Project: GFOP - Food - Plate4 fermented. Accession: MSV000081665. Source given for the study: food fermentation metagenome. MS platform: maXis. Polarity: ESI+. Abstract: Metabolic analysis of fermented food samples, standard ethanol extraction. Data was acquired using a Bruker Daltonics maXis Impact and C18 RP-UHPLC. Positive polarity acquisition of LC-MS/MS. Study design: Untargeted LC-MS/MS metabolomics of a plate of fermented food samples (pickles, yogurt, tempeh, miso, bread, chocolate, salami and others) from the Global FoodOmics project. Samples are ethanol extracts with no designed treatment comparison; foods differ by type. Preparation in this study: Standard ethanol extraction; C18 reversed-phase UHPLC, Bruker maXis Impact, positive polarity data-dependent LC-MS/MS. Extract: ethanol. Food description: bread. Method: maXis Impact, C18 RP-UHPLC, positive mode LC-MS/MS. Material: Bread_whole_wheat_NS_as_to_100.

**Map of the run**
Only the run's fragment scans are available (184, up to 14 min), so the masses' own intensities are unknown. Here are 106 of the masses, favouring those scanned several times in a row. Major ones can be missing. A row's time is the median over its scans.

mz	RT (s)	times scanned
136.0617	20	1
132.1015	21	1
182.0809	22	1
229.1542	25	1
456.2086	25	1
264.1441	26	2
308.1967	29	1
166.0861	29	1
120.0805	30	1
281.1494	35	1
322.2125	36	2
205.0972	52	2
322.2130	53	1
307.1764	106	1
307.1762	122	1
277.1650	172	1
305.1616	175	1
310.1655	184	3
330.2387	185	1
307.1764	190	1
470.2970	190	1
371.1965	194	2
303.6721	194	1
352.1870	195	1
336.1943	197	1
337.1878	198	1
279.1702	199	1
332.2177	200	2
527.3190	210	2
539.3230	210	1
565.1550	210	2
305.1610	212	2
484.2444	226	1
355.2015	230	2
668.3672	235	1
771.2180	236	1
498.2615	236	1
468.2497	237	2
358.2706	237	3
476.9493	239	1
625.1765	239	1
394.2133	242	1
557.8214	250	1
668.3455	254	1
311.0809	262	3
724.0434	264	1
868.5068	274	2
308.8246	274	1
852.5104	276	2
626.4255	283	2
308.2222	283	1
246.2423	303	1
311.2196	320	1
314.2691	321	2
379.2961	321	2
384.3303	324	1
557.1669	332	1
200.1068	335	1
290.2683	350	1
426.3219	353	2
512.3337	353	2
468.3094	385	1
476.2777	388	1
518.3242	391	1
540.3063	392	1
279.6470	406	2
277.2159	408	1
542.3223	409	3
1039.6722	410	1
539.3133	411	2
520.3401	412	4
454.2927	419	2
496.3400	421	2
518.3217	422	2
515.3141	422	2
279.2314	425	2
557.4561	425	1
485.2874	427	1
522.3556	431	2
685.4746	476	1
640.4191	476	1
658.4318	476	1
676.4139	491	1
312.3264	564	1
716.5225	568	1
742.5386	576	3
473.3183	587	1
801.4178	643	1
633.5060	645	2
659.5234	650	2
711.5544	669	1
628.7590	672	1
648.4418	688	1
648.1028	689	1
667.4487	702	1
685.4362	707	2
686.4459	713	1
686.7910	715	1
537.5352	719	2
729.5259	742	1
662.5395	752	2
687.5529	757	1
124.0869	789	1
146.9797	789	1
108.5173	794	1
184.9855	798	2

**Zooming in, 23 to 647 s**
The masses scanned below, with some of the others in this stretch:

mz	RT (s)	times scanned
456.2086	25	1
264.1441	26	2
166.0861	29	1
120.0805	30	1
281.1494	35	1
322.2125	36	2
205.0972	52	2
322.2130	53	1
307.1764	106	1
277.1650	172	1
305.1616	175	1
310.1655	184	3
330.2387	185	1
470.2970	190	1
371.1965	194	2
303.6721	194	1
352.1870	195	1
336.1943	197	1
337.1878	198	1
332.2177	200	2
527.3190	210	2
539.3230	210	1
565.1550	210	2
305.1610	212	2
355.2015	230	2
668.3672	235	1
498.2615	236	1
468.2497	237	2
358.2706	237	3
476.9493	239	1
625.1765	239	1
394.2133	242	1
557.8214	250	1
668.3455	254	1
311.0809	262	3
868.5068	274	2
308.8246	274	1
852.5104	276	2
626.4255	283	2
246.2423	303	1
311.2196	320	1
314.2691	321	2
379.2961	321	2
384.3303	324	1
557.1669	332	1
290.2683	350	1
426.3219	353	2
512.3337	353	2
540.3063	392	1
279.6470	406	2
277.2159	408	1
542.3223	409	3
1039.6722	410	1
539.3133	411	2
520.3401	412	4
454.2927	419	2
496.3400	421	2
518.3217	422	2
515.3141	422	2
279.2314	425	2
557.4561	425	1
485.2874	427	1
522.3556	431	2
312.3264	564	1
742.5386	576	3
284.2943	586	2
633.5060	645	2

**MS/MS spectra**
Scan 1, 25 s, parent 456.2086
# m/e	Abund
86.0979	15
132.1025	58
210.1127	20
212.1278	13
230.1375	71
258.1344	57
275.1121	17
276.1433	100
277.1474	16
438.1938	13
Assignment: Precursor loses C6H12O6 to 276.1433, C12H20O10 to 132.1025.

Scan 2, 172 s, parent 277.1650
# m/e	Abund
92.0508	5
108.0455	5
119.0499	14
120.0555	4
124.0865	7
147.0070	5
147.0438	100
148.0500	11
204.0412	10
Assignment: Tentatively Coumaroyl agmatine, NC(N)=NCCCCNC(=O)C=Cc1ccc(O)cc1 (C14H20N4O2, [M+H]+). Estimated probability 0.66.
Assigned peaks:
- 119.0499 = C8H7O+
- 124.0865 = C6H10N3+
- 147.0438 = C9H7O2+
Candidates for C14H20N4O2 [M+H]+, with the chance of each:
- Coumaroyl agmatine, NC(N)=NCCCCNC(=O)C=Cc1ccc(O)cc1, p=66%
- not listed, p=34%

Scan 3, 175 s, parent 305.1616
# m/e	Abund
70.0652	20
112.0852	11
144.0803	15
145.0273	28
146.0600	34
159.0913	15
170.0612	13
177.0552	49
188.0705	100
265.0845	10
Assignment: Low-mass fragments fit 159.0913 C10H11N2+, 144.0803 C10H10N+, 70.0652 C4H8N+. Possible markers: 70.0652 (proline immonium).

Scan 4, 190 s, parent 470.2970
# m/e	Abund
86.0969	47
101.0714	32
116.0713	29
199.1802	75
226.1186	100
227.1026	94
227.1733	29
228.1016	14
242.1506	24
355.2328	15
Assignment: Ion C22H40N5O6+, likely [M+H]+ of C22H39N5O6; structure open. Estimated probability 0.88.
Assigned peaks:
- 86.0969 = C5H12N+
- 101.0714 = C4H9N2O+
- 116.0713 = C5H10NO2+
- 199.1802 = C11H23N2O+
- 226.1186 = C10H16N3O3+
- 227.1026 = C10H15N2O4+
- 228.1016 = C14H14NO2+
- 355.2328 = C17H31N4O4+

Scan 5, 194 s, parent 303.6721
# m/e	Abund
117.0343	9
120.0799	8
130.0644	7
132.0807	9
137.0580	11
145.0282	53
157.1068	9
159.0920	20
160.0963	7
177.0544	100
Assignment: Unassigned.

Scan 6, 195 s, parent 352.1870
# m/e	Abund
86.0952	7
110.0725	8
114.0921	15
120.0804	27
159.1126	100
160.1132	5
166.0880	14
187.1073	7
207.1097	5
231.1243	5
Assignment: [M+H]+ of C17H25N3O5; a weak lead is Val-Ser-Phe, CC(C)C(N)C(=O)NC(CO)C(=O)NC(Cc1ccccc1)C(=O)O or something close to it. Estimated probability 0.64. Class: Polypeptides.
Assigned peaks:
- 114.0921 = C6H12NO+
- 120.0804 = C8H10N+
- 159.1126 = C7H15N2O2+
- 187.1073 = C8H15N2O3+

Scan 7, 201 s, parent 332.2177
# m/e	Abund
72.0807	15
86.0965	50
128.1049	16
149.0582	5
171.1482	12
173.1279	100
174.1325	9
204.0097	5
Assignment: Ion C15H30N3O5+, likely [M+H]+ of C15H29N3O5; structure open. Estimated probability 0.95. Class: Carboxylic acids and derivatives.
Assigned peaks:
- 72.0807 = C4H10N+
- 86.0965 = C5H12N+
- 171.1482 = C9H19N2O+
- 173.1279 = C8H17N2O2+
Candidates for C15H29N3O5 [M+H]+, with the chance of each:
- Ser-Ile-Ile, CCC(C)C(NC(=O)C(NC(=O)C(N)CO)C(C)CC)C(=O)O, p=16%
- Ser-Ile-Leu, CCC(C)C(NC(=O)C(N)CO)C(=O)NC(CC(C)C)C(=O)O, p=10%
- Ser-Leu-Leu, CC(C)CC(NC(=O)C(CC(C)C)NC(=O)C(N)CO)C(=O)O, p=4%
- Ser-Leu-Ile, CCC(C)C(NC(=O)C(CC(C)C)NC(=O)C(N)CO)C(=O)O, p=4%
- not listed, p=66%

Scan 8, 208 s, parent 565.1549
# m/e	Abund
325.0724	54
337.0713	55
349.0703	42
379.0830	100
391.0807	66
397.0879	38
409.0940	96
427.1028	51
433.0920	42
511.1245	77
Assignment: Ion formula C26H29O14+; adduct and structure open.

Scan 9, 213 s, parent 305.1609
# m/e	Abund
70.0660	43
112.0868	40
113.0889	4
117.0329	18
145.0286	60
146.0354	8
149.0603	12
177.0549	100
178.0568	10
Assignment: Ion C15H21N4O3+, likely [M+H]+ of C15H20N4O3; structure open. Estimated probability 0.80. Class: Cinnamic acids and derivatives.
Assigned peaks:
- 70.0660 = C4H8N+
- 112.0868 = C5H10N3+
- 117.0329 = C8H5O+
- 145.0286 = C9H5O2+
- 146.0354 = C7H4N3O+
- 149.0603 = C9H9O2+
- 177.0549 = C10H9O3+
Candidates for C15H20N4O3 [M+H]+, with the chance of each:
- COc1cc(C=CC(=O)NC2CCCN2C(=N)N)ccc1O (in silico), p=17%
- COc1ccc(C=CC(=O)NC2CCCN2C(=N)N)cc1O, p=6%
- not listed, p=77%

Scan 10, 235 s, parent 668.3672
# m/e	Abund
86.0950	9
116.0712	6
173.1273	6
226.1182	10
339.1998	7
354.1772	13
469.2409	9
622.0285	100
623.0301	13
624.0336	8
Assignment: Not annotated.

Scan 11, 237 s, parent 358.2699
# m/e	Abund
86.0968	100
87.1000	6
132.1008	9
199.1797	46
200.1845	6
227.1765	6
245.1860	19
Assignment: Ion C18H36N3O4+, likely [M+H]+ of C18H35N3O4; structure open. Estimated probability 0.99.
Assigned peaks:
- 86.0968 = C5H12N+
- 132.1008 = C6H14NO2+
- 199.1797 = C11H23N2O+
- 245.1860 = C12H25N2O3+
Candidates for C18H35N3O4 [M+H]+, with the chance of each:
- Leu-leu-leu, CC(C)CC(N)C(=O)NC(CC(C)C)C(=O)NC(CC(C)C)C(=O)O, p=15%
- Ile-Ile-Ile, CCC(C)C(N)C(=O)NC(C(=O)NC(C(=O)O)C(C)CC)C(C)CC, p=4%
- not listed, p=81%

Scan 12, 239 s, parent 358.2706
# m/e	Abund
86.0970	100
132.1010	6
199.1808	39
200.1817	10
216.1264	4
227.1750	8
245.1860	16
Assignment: Ion C18H36N3O4+, likely [M+H]+ of C18H35N3O4; structure open. Estimated probability 0.99.
Assigned peaks:
- 86.0970 = C5H12N+
- 132.1010 = C6H14NO2+
- 199.1808 = C11H23N2O+
- 227.1750 = C12H23N2O2+
- 245.1860 = C12H25N2O3+
Candidates for C18H35N3O4 [M+H]+, with the chance of each:
- Leu-leu-leu, CC(C)CC(N)C(=O)NC(CC(C)C)C(=O)NC(CC(C)C)C(=O)O, p=15%
- Ile-Ile-Ile, CCC(C)C(N)C(=O)NC(C(=O)NC(C(=O)O)C(C)CC)C(C)CC, p=4%
- not listed, p=81%

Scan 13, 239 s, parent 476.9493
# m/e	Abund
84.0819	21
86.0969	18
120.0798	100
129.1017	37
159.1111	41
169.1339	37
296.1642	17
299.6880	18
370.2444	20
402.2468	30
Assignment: Low-mass fragments fit 169.1339 C9H17N2O+, 120.0798 C8H10N+, 86.0969 C5H12N+. Possible markers: 120.0798 (phenylalanine immonium), 86.0969 (leucine or isoleucine immonium).

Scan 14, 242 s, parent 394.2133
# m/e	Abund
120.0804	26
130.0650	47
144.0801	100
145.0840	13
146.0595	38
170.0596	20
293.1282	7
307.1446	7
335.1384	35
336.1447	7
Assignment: Ion C23H28N3O3+, likely [M]+ of C23H28N3O3; structure open. Estimated probability 0.88. Class: Carboxylic acids and derivatives.
Assigned peaks:
- 120.0804 = C8H10N+
- 130.0650 = C9H8N+
- 144.0801 = C10H10N+
- 146.0595 = C9H8NO+
- 170.0596 = C11H8NO+
- 293.1282 = C18H17N2O2+
- 307.1446 = C19H19N2O2+ (C4H9NO lost)
- 335.1384 = C20H19N2O3+ (C3H9N lost)
Candidates for C23H28N3O3 [M]+, with the chance of each:
- C[N+](C)(C)C(Cc1c[nH]c2ccccc12)C(=O)NC(Cc1ccccc1)C(=O)O (in silico), p=21%
- not listed, p=79%

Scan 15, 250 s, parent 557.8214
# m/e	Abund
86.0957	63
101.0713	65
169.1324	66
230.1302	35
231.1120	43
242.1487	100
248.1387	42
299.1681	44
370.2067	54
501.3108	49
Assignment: Low-mass fragments fit 101.0713 C4H9N2O+, 86.0957 C5H12N+. Possible markers: 86.0957 (leucine or isoleucine immonium).

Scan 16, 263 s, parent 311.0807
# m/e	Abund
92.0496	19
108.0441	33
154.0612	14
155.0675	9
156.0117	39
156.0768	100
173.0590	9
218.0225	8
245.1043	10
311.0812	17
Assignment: [M+H]+ of C12H14N4O4S, probably Sulfadimethoxine, COc1cc(NS(=O)(=O)c2ccc(N)cc2)nc(OC)n1. Estimated probability 0.79. Class: Benzene and substituted derivatives.
Assigned peaks:
- 92.0496 = C6H6N+ (piece *c1ccc(N)cc1)
- 108.0441 = C6H6NO+
- 154.0612 = C6H8N3O2+ (piece *Nc1cc(OC)nc(OC)n1)
- 156.0117 = C6H6NO2S+ (piece *S(=O)(=O)c1ccc(N)cc1)
- 156.0768 = C6H10N3O2+ (piece *Nc1cc(OC)nc(OC)n1)
- 218.0225 = C6H8N3O4S+ (piece *S(=O)(=O)Nc1cc(OC)nc(OC)n1)
- 311.0812 = precursor
Candidates for C12H14N4O4S [M+H]+, with the chance of each:
- Sulfadimethoxine, COc1cc(NS(=O)(=O)c2ccc(N)cc2)nc(OC)n1, p=79%
- sulphamoprine, COc1cc(OC)nc(NS(=O)(=O)c2ccc(N)cc2)n1, p=9%
- Sulfadoxine, COc1ncnc(NS(=O)(=O)c2ccc(N)cc2)c1OC, p=5%
- not listed, p=7%

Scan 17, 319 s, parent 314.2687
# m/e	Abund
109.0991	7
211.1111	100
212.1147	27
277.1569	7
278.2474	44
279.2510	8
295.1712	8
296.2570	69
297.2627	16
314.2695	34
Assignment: Ion C18H36NO3+, likely [M+H]+ of C18H35NO3; structure open.

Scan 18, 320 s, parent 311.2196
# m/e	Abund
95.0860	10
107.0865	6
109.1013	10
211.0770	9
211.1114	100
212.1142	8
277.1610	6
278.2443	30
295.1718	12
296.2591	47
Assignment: Ion formula C16H32NaO4+; adduct and structure open. Another ion of the same compound would help confirm this. Some main peaks are unassigned, so the spectrum may be mixed.

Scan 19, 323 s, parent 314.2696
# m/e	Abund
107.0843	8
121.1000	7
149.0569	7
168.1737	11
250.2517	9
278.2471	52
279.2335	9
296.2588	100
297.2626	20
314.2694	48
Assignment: Ion formula C18H36NO3+; adduct and structure open. A better scan would help confirm this. Estimated probability 0.90.
Assigned peaks:
- 107.0843 = C8H11+
- 121.1000 = C9H13+
- 168.1737 = C11H22N+
- 250.2517 = C17H32N+ (CH2O2 + H2O lost)
- 278.2471 = C18H32NO+ (2 H2O lost)
- 296.2588 = C18H34NO2+ (H2O lost)
- 314.2694 = precursor
Candidates for C18H35NO3 [M+H]+, with the chance of each:
- Prosopinine, CCC(=O)CCCCCCCCCC1CCC(O)C(CO)N1, p=7%
- CC1NC(CCCCCCCCCCCC(=O)O)CCC1O, p=5%
- 12-[5-hydroxy-6-(hydroxymethyl)piperidin-2-yl]dodecan-2-one, CC(=O)CCCCCCCCCCC1CCC(O)C(CO)N1, p=5%
- 12-[5-hydroxy-6-(hydroxymethyl)piperidin-2-yl]dodecan-6-one, CCCCCC(=O)CCCCCCC1CCC(O)C(CO)N1, p=3%
- not listed, p=80%

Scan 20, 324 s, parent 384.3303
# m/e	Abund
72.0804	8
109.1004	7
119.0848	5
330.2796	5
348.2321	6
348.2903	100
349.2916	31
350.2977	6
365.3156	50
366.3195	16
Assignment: Tentative composition C22H43N2O3+. What was isolated is the M+1 isotope of that ion. Estimated probability 0.53.

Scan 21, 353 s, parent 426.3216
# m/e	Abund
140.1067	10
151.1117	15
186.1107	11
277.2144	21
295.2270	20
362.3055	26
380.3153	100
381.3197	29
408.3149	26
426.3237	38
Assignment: Ion C24H44NO5+, likely [M+H]+ of C24H43NO5; structure open. Estimated probability 0.83.
Assigned peaks:
- 140.1067 = C8H14NO+
- 151.1117 = C10H15O+
- 277.2144 = C18H29O2+
- 295.2270 = C18H31O3+
- 362.3055 = C23H40NO2+ (CH2O2 + H2O lost)
- 380.3153 = C23H42NO3+ (CH2O2 lost)
- 426.3237 = precursor

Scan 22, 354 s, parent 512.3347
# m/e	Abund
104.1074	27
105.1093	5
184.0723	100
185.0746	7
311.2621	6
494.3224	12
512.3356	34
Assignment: A weak lead: LPC 16:0;O, C24H50NO8P, [M+H]+. Estimated probability 0.96.
Assigned peaks:
- 104.1074 = C5H14NO+
- 184.0723 = C5H15NO4P+
- 494.3224 = C24H49NO7P+ (H2O lost)
- 512.3356 = precursor

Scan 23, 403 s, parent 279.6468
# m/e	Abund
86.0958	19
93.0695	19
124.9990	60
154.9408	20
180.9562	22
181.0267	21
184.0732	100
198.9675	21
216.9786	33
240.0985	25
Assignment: Unknown.

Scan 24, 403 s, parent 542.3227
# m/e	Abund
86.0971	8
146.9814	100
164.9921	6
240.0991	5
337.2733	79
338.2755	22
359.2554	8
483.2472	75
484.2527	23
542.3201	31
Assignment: Ion C26H50NNaO7P+, likely [M+Na]+ of C26H50NO7P; structure open. Estimated probability 1.00. Class: Glycerophospholipids.
Assigned peaks:
- 86.0971 = C5H12N+
- 146.9814 = C2H5NaO4P+
- 164.9921 = C2H7NaO5P+
- 337.2733 = C21H37O3+
- 359.2554 = C21H36NaO3+
- 483.2472 = C23H41NaO7P+ (C3H9N lost)
- 542.3201 = precursor

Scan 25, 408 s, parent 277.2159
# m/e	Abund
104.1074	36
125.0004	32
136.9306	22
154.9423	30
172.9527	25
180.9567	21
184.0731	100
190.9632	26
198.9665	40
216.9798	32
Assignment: Not annotated.

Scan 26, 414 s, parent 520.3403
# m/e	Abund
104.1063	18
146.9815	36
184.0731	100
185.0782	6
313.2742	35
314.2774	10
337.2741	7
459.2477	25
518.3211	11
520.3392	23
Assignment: Appears at about the same time as scan 24, and the two masses fit one molecule, C26H50NO7P, as [M+Na]+ there and [M+H]+ here. A weak lead: LPC 18:2, C26H50NO7P, [M+H]+. Estimated probability 0.54.
Assigned peaks:
- 104.1063 = C5H14NO+
- 184.0731 = C5H15NO4P+
- 313.2742 = C19H37O3+
- 337.2741 = C21H37O3+
- 520.3392 = precursor

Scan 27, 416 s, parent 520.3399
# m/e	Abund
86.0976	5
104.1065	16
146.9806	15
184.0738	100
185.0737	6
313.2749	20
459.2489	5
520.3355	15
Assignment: This mass peaks at the same time as that of scan 24, and the two masses fit one molecule, C26H50NO7P, as [M+Na]+ there and [M+H]+ here. A weak lead: LPC 18:2, C26H50NO7P, [M+H]+. Estimated probability 0.54.
Assigned peaks:
- 104.1065 = C5H14NO+
- 184.0738 = C5H15NO4P+
- 520.3355 = precursor

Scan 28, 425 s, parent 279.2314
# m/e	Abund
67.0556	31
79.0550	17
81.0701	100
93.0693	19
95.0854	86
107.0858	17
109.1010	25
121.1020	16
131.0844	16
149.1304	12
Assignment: Likely the lipid FA 18:3 (C18H30O2, [M+H]+). Estimated probability 0.81.
Assigned peaks:
- 79.0550 = C6H7+
- 81.0701 = C6H9+
- 93.0693 = C7H9+
- 95.0854 = C7H11+
- 107.0858 = C8H11+
- 109.1010 = C8H13+
- 131.0844 = C10H11+

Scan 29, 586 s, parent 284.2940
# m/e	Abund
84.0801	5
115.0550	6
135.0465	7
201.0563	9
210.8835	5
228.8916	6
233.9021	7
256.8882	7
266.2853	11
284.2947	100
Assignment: Tentative composition C18H38NO+.

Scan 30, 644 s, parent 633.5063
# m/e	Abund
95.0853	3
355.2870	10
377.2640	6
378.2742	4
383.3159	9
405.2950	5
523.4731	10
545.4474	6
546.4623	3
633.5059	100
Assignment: Ion formula C37H70NaO6+; adduct and structure open. Estimated probability 1.00. Class: Glycerolipids.
Assigned peaks:
- 95.0853 = C7H11+
- 377.2640 = C21H38NaO4+
- 383.3159 = C23H43O4+
- 405.2950 = C23H42NaO4+
- 523.4731 = C33H63O4+
- 633.5059 = precursor

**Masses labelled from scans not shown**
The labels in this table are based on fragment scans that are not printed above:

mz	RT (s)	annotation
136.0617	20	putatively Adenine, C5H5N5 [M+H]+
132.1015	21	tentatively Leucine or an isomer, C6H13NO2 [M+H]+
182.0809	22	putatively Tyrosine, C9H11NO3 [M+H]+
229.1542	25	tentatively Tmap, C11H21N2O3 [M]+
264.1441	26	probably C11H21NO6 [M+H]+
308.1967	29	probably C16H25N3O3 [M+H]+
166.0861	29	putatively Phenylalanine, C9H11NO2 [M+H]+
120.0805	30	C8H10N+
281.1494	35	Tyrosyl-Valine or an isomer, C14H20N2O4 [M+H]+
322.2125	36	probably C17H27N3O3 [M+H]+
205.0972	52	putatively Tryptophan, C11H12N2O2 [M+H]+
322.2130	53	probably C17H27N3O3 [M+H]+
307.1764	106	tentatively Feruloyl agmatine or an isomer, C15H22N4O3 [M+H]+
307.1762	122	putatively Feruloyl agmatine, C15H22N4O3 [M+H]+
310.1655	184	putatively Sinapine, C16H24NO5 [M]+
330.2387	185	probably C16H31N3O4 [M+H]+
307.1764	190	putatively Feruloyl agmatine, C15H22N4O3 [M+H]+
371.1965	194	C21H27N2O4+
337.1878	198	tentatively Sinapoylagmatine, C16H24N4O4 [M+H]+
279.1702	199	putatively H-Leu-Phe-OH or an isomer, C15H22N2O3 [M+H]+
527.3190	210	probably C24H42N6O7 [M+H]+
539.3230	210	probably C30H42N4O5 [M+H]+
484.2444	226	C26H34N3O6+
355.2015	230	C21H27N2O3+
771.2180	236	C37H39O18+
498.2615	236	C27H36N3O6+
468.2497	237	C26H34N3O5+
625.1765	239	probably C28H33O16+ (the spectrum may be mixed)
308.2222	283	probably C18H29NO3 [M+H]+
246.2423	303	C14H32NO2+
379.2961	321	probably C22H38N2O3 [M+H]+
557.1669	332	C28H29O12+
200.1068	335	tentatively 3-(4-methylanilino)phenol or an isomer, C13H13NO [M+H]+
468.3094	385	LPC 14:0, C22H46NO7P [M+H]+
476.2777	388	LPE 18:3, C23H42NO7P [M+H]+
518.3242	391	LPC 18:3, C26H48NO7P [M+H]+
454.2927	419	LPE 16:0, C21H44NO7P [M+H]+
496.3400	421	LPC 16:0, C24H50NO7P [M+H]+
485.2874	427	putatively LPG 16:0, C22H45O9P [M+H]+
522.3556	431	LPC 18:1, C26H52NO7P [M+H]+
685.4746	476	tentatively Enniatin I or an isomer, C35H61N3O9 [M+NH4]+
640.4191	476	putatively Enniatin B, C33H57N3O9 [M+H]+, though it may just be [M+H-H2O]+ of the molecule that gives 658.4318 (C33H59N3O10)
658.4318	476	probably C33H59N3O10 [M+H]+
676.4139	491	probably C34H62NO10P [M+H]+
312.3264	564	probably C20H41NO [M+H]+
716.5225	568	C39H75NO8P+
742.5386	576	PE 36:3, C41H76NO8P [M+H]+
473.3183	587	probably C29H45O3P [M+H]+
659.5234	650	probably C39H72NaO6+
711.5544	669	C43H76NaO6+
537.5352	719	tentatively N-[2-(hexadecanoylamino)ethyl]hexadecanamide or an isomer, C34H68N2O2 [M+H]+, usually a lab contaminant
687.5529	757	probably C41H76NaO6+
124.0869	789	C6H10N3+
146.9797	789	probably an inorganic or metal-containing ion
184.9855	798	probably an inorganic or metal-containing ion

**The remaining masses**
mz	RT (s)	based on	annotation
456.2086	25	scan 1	unassigned
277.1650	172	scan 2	tentatively Coumaroyl agmatine, C14H20N4O2 [M+H]+
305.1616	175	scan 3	unassigned
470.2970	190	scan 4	probably C22H39N5O6 [M+H]+
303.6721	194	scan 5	unassigned
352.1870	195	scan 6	tentatively Val-Ser-Phe or an isomer, C17H25N3O5 [M+H]+
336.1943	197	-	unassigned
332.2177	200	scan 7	probably C15H29N3O5 [M+H]+
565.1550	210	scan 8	probably C26H29O14+
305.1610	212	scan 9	probably C15H20N4O3 [M+H]+
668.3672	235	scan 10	unassigned
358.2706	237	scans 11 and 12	probably C18H35N3O4 [M+H]+
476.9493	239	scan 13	unassigned
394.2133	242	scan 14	probably C23H28N3O3 [M]+
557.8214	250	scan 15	unassigned
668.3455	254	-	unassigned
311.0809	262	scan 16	likely Sulfadimethoxine, C12H14N4O4S [M+H]+, often an added standard
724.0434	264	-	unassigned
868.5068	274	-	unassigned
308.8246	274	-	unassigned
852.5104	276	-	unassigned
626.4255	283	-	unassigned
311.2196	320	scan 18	probably C16H32NaO4+ (the spectrum may be mixed)
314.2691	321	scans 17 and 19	probably C18H35NO3 [M+H]+
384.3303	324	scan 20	perhaps an isotope peak of C22H43N2O3+
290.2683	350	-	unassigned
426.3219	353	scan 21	probably C24H43NO5 [M+H]+
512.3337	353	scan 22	tentatively LPC 16:0;O, C24H50NO8P [M+H]+
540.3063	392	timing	probably [M+Na]+ of the molecule that gives 518.3242 (LPC 18:3)
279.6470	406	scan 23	unassigned
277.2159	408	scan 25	unassigned
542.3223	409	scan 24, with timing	probably [M+Na]+ of the molecule that gives 520.3401 (tentatively LPC 18:2)
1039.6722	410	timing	probably [2M+H]+ of the molecule that gives 520.3401 (tentatively LPC 18:2)
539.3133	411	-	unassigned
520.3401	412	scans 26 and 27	tentatively LPC 18:2, C26H50NO7P [M+H]+
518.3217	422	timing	probably [M+Na]+ of the molecule that gives 496.3400 (LPC 16:0)
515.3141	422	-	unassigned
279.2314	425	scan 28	likely FA 18:3, C18H30O2 [M+H]+
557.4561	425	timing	probably [2M+H]+ of the molecule that gives 279.2314 (likely FA 18:3)
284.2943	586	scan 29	tentatively C18H38NO+
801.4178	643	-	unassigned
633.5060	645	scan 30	C37H70NaO6+
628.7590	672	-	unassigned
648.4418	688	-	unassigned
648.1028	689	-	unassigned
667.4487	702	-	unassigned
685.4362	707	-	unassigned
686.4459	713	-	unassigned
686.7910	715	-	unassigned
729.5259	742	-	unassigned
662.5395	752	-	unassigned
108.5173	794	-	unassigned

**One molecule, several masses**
- At 391 s, 2 masses probably come from one molecule, LPC 18:3 (C26H48NO7P): 518.3242 [M+H]+ and 540.3063 [M+Na]+.
- At 412 s, 3 masses probably come from one molecule, tentatively LPC 18:2 (C26H50NO7P): 520.3401 [M+H]+, 542.3223 [M+Na]+ and 1039.6722 [2M+H]+.
- At 421 s, 2 masses probably come from one molecule, LPC 16:0 (C24H50NO7P): 496.3400 [M+H]+ and 518.3217 [M+Na]+.
- At 425 s, 2 masses probably come from one molecule, likely FA 18:3 (C18H30O2): 279.2314 [M+H]+ and 557.4561 [2M+H]+.